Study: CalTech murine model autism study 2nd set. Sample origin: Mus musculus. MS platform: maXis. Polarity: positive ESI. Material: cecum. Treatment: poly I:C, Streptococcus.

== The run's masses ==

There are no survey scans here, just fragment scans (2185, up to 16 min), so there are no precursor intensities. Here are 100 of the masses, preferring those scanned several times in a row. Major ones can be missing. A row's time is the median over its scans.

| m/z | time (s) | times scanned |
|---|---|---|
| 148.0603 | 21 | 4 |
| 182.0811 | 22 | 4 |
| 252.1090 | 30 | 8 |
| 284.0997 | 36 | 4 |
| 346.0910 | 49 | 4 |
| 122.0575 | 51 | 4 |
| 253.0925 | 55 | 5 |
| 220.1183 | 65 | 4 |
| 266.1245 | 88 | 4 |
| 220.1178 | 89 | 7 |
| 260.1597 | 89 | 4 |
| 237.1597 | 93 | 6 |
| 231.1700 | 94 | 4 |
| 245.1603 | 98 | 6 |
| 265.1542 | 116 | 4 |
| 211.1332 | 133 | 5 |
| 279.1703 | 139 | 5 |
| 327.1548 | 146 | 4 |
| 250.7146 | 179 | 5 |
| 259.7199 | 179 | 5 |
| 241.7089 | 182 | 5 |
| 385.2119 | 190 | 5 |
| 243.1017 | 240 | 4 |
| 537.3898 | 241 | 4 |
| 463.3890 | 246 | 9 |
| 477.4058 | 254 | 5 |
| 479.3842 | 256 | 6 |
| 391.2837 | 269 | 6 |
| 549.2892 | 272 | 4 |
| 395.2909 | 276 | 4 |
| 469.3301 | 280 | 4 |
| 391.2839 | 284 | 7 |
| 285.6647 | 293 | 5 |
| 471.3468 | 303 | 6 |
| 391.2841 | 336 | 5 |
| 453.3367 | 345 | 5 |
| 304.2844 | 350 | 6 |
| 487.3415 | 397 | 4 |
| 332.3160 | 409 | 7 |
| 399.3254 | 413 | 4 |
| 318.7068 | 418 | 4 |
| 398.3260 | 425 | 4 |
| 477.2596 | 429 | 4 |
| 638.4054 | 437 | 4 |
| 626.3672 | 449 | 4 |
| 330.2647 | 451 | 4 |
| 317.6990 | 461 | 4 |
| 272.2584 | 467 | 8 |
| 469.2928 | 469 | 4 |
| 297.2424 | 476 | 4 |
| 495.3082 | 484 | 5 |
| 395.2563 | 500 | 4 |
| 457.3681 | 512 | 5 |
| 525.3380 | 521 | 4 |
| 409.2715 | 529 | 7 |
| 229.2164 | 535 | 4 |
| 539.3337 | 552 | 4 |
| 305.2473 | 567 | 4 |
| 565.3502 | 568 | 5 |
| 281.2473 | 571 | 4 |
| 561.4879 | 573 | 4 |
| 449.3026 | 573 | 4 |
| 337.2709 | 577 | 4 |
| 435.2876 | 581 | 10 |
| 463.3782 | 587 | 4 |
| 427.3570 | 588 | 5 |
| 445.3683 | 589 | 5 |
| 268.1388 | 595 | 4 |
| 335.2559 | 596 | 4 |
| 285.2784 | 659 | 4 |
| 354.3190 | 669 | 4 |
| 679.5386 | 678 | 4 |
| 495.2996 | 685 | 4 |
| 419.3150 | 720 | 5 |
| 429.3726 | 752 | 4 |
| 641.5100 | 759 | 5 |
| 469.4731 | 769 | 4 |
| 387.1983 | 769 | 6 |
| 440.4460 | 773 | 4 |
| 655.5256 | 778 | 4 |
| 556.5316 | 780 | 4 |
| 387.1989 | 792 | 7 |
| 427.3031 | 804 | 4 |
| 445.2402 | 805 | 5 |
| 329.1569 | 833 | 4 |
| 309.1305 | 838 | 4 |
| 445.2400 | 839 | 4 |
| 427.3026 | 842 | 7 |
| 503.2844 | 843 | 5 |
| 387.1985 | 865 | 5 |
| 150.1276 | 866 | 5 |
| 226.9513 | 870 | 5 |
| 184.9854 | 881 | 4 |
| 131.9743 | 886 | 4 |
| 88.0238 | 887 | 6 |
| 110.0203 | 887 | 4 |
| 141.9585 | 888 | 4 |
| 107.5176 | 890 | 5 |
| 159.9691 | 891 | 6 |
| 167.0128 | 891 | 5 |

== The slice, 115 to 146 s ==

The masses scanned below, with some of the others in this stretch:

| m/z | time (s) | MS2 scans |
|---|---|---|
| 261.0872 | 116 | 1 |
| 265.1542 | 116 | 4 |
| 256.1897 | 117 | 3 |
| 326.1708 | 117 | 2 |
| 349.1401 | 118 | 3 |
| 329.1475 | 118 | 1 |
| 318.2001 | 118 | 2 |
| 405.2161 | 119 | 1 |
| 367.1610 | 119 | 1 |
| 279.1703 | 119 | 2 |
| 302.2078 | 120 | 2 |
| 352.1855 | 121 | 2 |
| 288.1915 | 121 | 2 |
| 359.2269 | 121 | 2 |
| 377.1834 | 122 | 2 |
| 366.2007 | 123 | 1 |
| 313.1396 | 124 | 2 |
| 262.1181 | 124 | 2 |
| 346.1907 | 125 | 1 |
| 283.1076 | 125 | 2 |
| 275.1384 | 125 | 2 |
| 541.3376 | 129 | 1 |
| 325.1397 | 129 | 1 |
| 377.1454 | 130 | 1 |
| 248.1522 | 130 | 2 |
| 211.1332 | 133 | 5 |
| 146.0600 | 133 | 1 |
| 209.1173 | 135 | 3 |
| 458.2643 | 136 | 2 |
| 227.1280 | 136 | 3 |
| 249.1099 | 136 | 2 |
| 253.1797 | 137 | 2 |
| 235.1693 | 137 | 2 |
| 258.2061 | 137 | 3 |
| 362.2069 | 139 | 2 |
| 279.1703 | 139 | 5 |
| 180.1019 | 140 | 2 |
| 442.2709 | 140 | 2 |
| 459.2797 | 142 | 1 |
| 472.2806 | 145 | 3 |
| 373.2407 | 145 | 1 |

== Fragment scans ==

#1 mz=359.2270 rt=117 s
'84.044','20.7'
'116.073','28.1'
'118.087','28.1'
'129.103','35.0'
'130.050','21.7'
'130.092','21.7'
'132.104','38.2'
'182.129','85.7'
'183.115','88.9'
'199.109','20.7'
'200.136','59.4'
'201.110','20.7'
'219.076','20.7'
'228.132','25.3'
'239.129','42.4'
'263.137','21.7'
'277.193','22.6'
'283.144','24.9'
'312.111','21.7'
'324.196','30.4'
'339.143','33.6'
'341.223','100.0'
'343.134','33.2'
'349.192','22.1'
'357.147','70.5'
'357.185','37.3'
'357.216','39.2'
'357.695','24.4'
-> Low-mass fragments fit 130.050 C5H8NO3+, 129.103 C6H13N2O+, 118.087 C5H12NO2+, 84.044 C4H6NO+. Possible markers: 84.044 (glutamate or glutamine fragment).

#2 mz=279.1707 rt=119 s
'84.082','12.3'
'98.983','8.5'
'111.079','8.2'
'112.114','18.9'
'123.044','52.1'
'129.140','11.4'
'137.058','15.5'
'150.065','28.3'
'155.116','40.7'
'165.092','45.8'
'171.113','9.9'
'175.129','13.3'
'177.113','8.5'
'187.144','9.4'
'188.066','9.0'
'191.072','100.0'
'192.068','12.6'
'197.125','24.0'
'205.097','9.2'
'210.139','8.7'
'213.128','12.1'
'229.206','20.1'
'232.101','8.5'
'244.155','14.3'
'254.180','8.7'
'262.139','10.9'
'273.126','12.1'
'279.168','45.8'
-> Likely formula C15H22N2O3 ([M+H]+, ion C15H23N2O3+). Much of the strong signal is not assigned to this ion.

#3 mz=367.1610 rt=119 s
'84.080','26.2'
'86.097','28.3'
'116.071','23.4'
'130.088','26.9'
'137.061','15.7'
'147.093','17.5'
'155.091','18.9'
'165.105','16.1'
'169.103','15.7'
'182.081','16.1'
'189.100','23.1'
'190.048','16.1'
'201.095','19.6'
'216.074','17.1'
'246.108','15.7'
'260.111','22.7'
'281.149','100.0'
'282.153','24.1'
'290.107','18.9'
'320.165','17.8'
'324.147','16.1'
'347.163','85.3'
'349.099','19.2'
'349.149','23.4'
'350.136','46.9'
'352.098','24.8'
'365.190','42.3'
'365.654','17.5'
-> Neutral losses: NH3 to 350.136, H2O to 349.149. Low-mass fragments fit 116.071 C5H10NO2+, 86.097 C5H12N+, 84.080 C5H10N+. Possible markers: 86.097 (leucine or isoleucine immonium), 84.080 (lysine or pipecolate immonium).

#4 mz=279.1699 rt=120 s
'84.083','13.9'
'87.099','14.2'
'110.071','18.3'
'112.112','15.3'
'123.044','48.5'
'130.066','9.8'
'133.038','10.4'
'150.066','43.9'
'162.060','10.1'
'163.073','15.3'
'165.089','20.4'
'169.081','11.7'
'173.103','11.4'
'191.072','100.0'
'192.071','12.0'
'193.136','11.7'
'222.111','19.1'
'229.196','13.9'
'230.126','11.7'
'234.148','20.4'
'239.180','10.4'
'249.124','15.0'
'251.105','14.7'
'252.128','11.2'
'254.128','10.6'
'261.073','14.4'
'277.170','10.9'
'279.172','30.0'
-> Tentative composition C15H23N2O3+. A better scan would help confirm this.

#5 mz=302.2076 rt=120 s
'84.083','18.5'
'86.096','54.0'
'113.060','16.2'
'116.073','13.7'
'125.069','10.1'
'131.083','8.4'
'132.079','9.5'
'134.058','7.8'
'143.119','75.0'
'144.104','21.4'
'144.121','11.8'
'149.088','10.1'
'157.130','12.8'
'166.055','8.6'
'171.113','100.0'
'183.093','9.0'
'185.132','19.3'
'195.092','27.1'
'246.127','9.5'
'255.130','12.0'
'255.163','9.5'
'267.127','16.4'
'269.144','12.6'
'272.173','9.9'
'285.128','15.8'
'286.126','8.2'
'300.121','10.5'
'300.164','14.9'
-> Tentative composition C14H28N3O4+. (p = 0.58).
Fragment ions: 86.096 C5H12N+; 113.060 C6H9O2+; 143.119 C7H15N2O+; 171.113 C8H15N2O2+
Ranked candidates for C14H27N3O4 [M+H]+: Gly-Ile-Leu, CCC(C)C(NC(=O)CN)C(=O)NC(CC(C)C)C(=O)O 9%; CC(C)CC(N)C(=O)NCC(=O)NC(CC(C)C)C(=O)O 7%; Gly-Ile-Ile, CCC(C)C(NC(=O)C(NC(=O)CN)C(C)CC)C(=O)O 7%; Gly-Leu-Ile, CCC(C)C(NC(=O)C(CC(C)C)NC(=O)CN)C(=O)O 5%; Gly-Leu-Leu, CC(C)CC(NC(=O)C(CC(C)C)NC(=O)CN)C(=O)O 4%; something else 68%

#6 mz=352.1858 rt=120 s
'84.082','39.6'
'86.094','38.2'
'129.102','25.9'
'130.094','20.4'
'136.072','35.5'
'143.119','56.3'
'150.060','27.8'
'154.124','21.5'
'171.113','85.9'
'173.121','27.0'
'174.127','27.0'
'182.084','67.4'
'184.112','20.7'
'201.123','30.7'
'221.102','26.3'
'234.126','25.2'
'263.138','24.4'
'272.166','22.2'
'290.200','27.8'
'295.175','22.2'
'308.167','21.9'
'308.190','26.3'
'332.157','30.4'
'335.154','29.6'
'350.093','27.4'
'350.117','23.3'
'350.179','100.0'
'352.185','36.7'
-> Tentative composition C17H26N3O5+. This spectrum alone may not be enough to confirm it.

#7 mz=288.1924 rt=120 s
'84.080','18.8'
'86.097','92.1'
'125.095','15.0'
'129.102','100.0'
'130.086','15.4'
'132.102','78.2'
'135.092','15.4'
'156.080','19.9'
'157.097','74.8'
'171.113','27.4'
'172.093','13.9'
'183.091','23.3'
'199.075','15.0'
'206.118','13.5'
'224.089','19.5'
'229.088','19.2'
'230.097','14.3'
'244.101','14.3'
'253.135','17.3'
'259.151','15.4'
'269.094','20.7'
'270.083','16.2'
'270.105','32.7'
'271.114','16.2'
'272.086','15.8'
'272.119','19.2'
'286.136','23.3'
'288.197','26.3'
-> Tentative composition C13H26N3O4+. (p = 0.60). Class: Carboxylic acids and derivatives.
Fragment ions: 84.080 C5H10N+; 86.097 C5H12N+; 129.102 C6H13N2O+; 130.086 C6H12NO2+; 132.102 C6H14NO2+; 135.092 C8H11N2+; 156.080 C11H10N+; 157.097 C7H13N2O2+; 171.113 C8H15N2O2+; 183.091 C9H13NO3+•; 206.118 C12H16NO2+
Ranked candidates for C13H25N3O4 [M+H]+: Gly-Val-Leu, CC(C)CC(NC(=O)C(NC(=O)CN)C(C)C)C(=O)O 14%; Gly-Val-Ile, CCC(C)C(NC(=O)C(NC(=O)CN)C(C)C)C(=O)O 8%; something else 78%

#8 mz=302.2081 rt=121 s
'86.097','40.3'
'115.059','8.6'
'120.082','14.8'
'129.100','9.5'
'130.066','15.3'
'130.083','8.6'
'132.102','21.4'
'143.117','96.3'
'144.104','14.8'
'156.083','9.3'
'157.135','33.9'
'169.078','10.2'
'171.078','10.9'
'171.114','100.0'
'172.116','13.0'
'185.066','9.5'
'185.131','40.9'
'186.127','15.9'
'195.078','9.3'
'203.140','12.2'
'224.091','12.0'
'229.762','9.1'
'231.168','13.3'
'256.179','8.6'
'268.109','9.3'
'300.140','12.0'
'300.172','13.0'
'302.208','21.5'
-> Likely formula C14H27N3O4 ([M+H]+, ion C14H28N3O4+). (p = 0.92).
Fragment ions: 86.097 C5H12N+; 130.066 C9H8N+; 132.102 C6H14NO2+; 143.117 C7H15N2O+; 157.135 C8H17N2O+; 171.078 C7H11N2O3+; 171.114 C8H15N2O2+; 186.127 C13H16N+; 203.140 C9H19N2O3+ (C5H9NO lost); 302.208 C14H28N3O4+ precursor

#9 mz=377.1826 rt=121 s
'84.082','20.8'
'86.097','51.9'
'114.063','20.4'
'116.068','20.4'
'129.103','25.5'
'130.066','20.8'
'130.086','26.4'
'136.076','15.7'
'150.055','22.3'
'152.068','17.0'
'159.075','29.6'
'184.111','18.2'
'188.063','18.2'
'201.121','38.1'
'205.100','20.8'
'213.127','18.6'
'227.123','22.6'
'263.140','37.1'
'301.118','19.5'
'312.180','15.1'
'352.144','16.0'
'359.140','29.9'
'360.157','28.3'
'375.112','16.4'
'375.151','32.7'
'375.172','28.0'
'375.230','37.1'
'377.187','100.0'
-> Neutral losses: NH3 to 360.157. Low-mass fragments fit 130.066 C9H8N+, 129.103 C6H13N2O+, 86.097 C5H12N+. Possible markers: 130.066 (indole methylene), 86.097 (leucine or isoleucine immonium).

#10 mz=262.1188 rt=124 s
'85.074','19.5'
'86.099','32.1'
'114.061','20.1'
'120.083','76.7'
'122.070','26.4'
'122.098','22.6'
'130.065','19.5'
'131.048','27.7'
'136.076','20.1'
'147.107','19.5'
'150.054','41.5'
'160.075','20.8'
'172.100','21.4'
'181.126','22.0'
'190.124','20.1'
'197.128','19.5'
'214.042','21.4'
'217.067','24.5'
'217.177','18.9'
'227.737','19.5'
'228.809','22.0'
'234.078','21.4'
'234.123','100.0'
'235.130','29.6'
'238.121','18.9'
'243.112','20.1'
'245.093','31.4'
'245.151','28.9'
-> Neutral losses: NH3 to 245.093, CO to 234.123. Low-mass fragments fit 130.065 C9H8N+. Possible markers: 130.065 (indole methylene).

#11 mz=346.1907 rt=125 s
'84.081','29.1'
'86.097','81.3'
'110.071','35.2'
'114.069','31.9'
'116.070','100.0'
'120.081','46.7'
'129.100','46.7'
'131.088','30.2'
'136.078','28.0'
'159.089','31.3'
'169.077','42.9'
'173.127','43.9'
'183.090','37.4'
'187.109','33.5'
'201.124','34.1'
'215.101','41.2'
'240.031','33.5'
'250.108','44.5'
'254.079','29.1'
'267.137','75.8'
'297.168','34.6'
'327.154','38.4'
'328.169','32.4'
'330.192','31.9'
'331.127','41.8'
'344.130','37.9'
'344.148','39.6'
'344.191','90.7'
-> Low-mass fragments fit 120.081 C8H10N+, 116.070 C5H10NO2+, 86.097 C5H12N+, 84.081 C5H10N+. Possible markers: 120.081 (phenylalanine immonium), 86.097 (leucine or isoleucine immonium), 84.081 (lysine or pipecolate immonium).

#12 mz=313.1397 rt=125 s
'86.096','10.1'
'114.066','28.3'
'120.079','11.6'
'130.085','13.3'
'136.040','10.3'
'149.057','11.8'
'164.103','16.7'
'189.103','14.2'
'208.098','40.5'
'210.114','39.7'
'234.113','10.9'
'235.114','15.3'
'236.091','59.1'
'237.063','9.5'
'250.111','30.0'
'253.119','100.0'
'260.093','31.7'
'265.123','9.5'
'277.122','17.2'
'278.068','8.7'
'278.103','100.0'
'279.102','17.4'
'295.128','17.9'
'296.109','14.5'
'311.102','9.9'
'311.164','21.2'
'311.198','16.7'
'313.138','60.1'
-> Tentative composition C14H21N2O6+. (p = 0.80).
Fragment ions: 86.096 C5H12N+; 130.085 C6H12NO2+; 136.040 C7H6NO2+; 189.103 C11H13N2O+; 208.098 C11H14NO3+; 210.114 C11H16NO3+; 234.113 C13H16NO3+ (CH5NO3 lost); 236.091 C12H14NO4+ (C2H7NO2 lost); 253.119 C12H17N2O4+ (C2H4O2 lost); 260.093 C14H14NO4+ (2 H2O + NH3 lost); 278.103 C14H16NO5+ (H2O + NH3 lost); 295.128 C14H19N2O5+ (H2O lost); 313.138 C14H21N2O6+ precursor

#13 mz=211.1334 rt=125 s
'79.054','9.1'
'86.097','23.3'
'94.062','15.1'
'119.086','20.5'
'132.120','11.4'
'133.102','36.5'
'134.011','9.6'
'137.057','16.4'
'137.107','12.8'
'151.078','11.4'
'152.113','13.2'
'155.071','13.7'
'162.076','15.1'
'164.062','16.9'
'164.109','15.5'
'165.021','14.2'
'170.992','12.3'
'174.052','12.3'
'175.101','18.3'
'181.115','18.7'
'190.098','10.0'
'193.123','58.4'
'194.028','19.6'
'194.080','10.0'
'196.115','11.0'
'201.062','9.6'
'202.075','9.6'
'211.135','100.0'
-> Neutral losses: H2O to 193.123, C4H8 to 155.071. Low-mass fragments fit 137.107 C8H13N2+, 133.102 C10H13+, 119.086 C9H11+, 86.097 C5H12N+. Possible markers: 86.097 (leucine or isoleucine immonium).

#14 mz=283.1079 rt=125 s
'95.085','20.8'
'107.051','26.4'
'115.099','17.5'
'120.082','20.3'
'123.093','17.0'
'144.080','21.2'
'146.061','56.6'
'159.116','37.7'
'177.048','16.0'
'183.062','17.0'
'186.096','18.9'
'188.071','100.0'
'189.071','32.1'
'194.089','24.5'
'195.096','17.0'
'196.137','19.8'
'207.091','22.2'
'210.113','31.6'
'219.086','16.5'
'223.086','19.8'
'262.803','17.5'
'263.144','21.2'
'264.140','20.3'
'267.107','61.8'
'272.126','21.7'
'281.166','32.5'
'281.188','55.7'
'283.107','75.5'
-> Likely formula C16H14N2O3 ([M+H]+, ion C16H15N2O3+).

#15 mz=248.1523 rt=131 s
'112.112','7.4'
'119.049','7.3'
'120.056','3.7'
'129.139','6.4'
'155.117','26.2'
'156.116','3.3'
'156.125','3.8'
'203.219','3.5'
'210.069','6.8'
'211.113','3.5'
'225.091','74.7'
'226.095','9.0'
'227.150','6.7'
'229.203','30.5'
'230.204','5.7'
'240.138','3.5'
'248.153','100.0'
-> Low-mass fragments fit 129.139 C7H17N2+, 112.112 C7H14N+.

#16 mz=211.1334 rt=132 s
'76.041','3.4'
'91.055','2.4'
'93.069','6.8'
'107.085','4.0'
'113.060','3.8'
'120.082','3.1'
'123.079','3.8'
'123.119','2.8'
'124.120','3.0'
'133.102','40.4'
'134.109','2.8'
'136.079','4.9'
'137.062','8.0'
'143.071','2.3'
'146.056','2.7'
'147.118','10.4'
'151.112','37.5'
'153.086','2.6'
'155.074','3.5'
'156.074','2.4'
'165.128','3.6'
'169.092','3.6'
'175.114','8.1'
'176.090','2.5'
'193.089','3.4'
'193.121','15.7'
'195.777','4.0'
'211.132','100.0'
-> Tentatively Jasmonic acid, CCC=CCC1C(=O)CCC1CC(=O)O (C12H18O3, [M+H]+). A better scan would help confirm this. (p = 0.62).
Fragment ions: 91.055 C7H7+; 93.069 C7H9+; 107.085 C8H11+; 113.060 C6H9O2+ (C6H10O lost); 123.079 C8H11O+ (C4H8O2 lost); 133.102 C10H13+ (C2H6O3 lost); 143.071 C7H11O3+ (C5H8 lost); 151.112 C10H15O+ (C2H4O2 lost); 165.128 C11H17O+ (CH2O2 lost); 211.132 C12H19O3+ precursor
Ranked candidates for C12H18O3 [M+H]+: Jasmonic acid, CCC=CCC1C(=O)CCC1CC(=O)O 62%; something else 38%

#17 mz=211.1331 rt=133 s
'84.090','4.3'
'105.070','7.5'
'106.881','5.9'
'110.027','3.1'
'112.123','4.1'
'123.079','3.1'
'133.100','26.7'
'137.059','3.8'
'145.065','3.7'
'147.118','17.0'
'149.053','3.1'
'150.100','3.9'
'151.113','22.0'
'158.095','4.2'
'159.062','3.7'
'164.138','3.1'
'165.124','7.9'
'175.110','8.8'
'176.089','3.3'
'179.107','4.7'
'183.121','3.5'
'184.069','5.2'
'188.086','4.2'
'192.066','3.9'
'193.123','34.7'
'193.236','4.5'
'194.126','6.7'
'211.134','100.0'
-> Ion formula C12H19O3+; adduct and structure open. (p = 1.00).
Fragment ions: 105.070 C8H9+; 123.079 C8H11O+ (C4H8O2 lost); 137.059 C8H9O2+ (C4H10O lost); 145.065 C10H9O+; 147.118 C11H15+ (CH2O2 + H2O lost); 151.113 C10H15O+ (C2H4O2 lost); 179.107 C11H15O2+ (CH4O lost); 193.123 C12H17O2+ (H2O lost); 211.134 C12H19O3+ precursor

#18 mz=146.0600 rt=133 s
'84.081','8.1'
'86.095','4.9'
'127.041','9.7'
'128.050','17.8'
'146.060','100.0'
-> Ion formula C9H8NO+; adduct and structure open. (p = 1.00).
Fragment ions: 127.041 C9H5N+•; 128.050 C9H6N+ (H2O lost); 146.060 C9H8NO+ precursor

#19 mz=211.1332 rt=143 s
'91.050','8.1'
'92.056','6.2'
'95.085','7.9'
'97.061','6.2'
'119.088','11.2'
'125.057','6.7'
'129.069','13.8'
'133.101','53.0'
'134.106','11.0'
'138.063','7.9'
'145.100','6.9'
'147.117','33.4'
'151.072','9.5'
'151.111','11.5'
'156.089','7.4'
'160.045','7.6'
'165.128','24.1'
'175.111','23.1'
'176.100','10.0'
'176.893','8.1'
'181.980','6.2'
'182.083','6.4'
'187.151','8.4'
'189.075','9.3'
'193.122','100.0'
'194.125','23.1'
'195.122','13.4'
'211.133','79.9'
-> Ion formula C12H19O3+; adduct and structure open. (p = 1.00).
Fragment ions: 95.085 C7H11+; 133.101 C10H13+ (C2H6O3 lost); 145.100 C11H13+; 147.117 C11H15+ (CH2O2 + H2O lost); 151.111 C10H15O+ (C2H4O2 lost); 165.128 C11H17O+ (CH2O2 lost); 175.111 C12H15O+ (2 H2O lost); 193.122 C12H17O2+ (H2O lost); 211.133 C12H19O3+ precursor

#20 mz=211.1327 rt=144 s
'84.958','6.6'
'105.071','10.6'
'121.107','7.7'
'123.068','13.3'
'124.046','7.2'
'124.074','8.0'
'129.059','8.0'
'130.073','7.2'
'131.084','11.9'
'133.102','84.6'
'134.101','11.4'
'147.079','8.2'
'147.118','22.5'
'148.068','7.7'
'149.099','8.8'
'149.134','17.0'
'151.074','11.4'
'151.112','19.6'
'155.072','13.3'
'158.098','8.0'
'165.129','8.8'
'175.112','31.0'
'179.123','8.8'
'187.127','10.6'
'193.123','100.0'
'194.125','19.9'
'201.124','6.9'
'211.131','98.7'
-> Level 3: C12H18O3 | [M+H]+ | Jasmonic acid or isomer | CCC=CCC1C(=O)CCC1CC(=O)O. Belongs to Lipids and lipid-like molecules / Fatty Acyls.
Fragment ions: 105.071 C8H9+; 133.102 C10H13+ (C2H6O3 lost); 147.118 C11H15+ (CH2O2 + H2O lost); 149.134 C11H17+ (CH2O3 lost); 151.112 C10H15O+ (C2H4O2 lost); 155.072 C8H11O3+ (C4H8 lost); 165.129 C11H17O+ (CH2O2 lost); 175.112 C12H15O+ (2 H2O lost); 193.123 C12H17O2+ (H2O lost); 211.131 C12H19O3+ precursor

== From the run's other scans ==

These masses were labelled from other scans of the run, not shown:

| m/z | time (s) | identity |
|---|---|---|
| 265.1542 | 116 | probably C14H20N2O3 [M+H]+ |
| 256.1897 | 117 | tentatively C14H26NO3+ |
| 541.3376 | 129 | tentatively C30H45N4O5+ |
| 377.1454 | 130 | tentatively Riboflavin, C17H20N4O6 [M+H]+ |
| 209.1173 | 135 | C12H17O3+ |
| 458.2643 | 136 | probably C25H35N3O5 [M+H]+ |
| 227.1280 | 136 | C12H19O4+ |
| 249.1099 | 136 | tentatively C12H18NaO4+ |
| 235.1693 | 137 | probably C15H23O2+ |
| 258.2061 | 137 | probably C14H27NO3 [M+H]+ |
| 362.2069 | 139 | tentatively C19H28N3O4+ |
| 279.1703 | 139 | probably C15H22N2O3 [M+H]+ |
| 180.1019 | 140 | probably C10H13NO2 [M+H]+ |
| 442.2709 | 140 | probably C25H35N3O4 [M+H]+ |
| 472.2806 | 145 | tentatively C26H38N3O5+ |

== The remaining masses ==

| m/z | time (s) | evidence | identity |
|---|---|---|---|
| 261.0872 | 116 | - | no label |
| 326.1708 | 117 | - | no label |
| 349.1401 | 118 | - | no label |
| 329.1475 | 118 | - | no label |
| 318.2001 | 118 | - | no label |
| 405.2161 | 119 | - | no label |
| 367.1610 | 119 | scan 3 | no label |
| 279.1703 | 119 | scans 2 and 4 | probably C15H22N2O3 [M+H]+ (the spectrum may be mixed) |
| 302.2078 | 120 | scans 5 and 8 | probably C14H27N3O4 [M+H]+ |
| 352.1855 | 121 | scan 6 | tentatively C17H26N3O5+ |
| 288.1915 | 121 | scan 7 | tentatively C13H26N3O4+ |
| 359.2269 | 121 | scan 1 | no label |
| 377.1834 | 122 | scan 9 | no label |
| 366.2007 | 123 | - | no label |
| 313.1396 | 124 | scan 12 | tentatively C14H21N2O6+ |
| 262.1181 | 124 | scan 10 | no label |
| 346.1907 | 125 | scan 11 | no label |
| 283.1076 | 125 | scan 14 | probably C16H14N2O3 [M+H]+ |
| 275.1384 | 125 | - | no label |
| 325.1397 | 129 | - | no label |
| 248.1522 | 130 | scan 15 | no label |
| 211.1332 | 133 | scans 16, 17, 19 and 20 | tentatively Jasmonic acid, C12H18O3 [M+H]+ |
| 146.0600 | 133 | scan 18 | C9H8NO+ |
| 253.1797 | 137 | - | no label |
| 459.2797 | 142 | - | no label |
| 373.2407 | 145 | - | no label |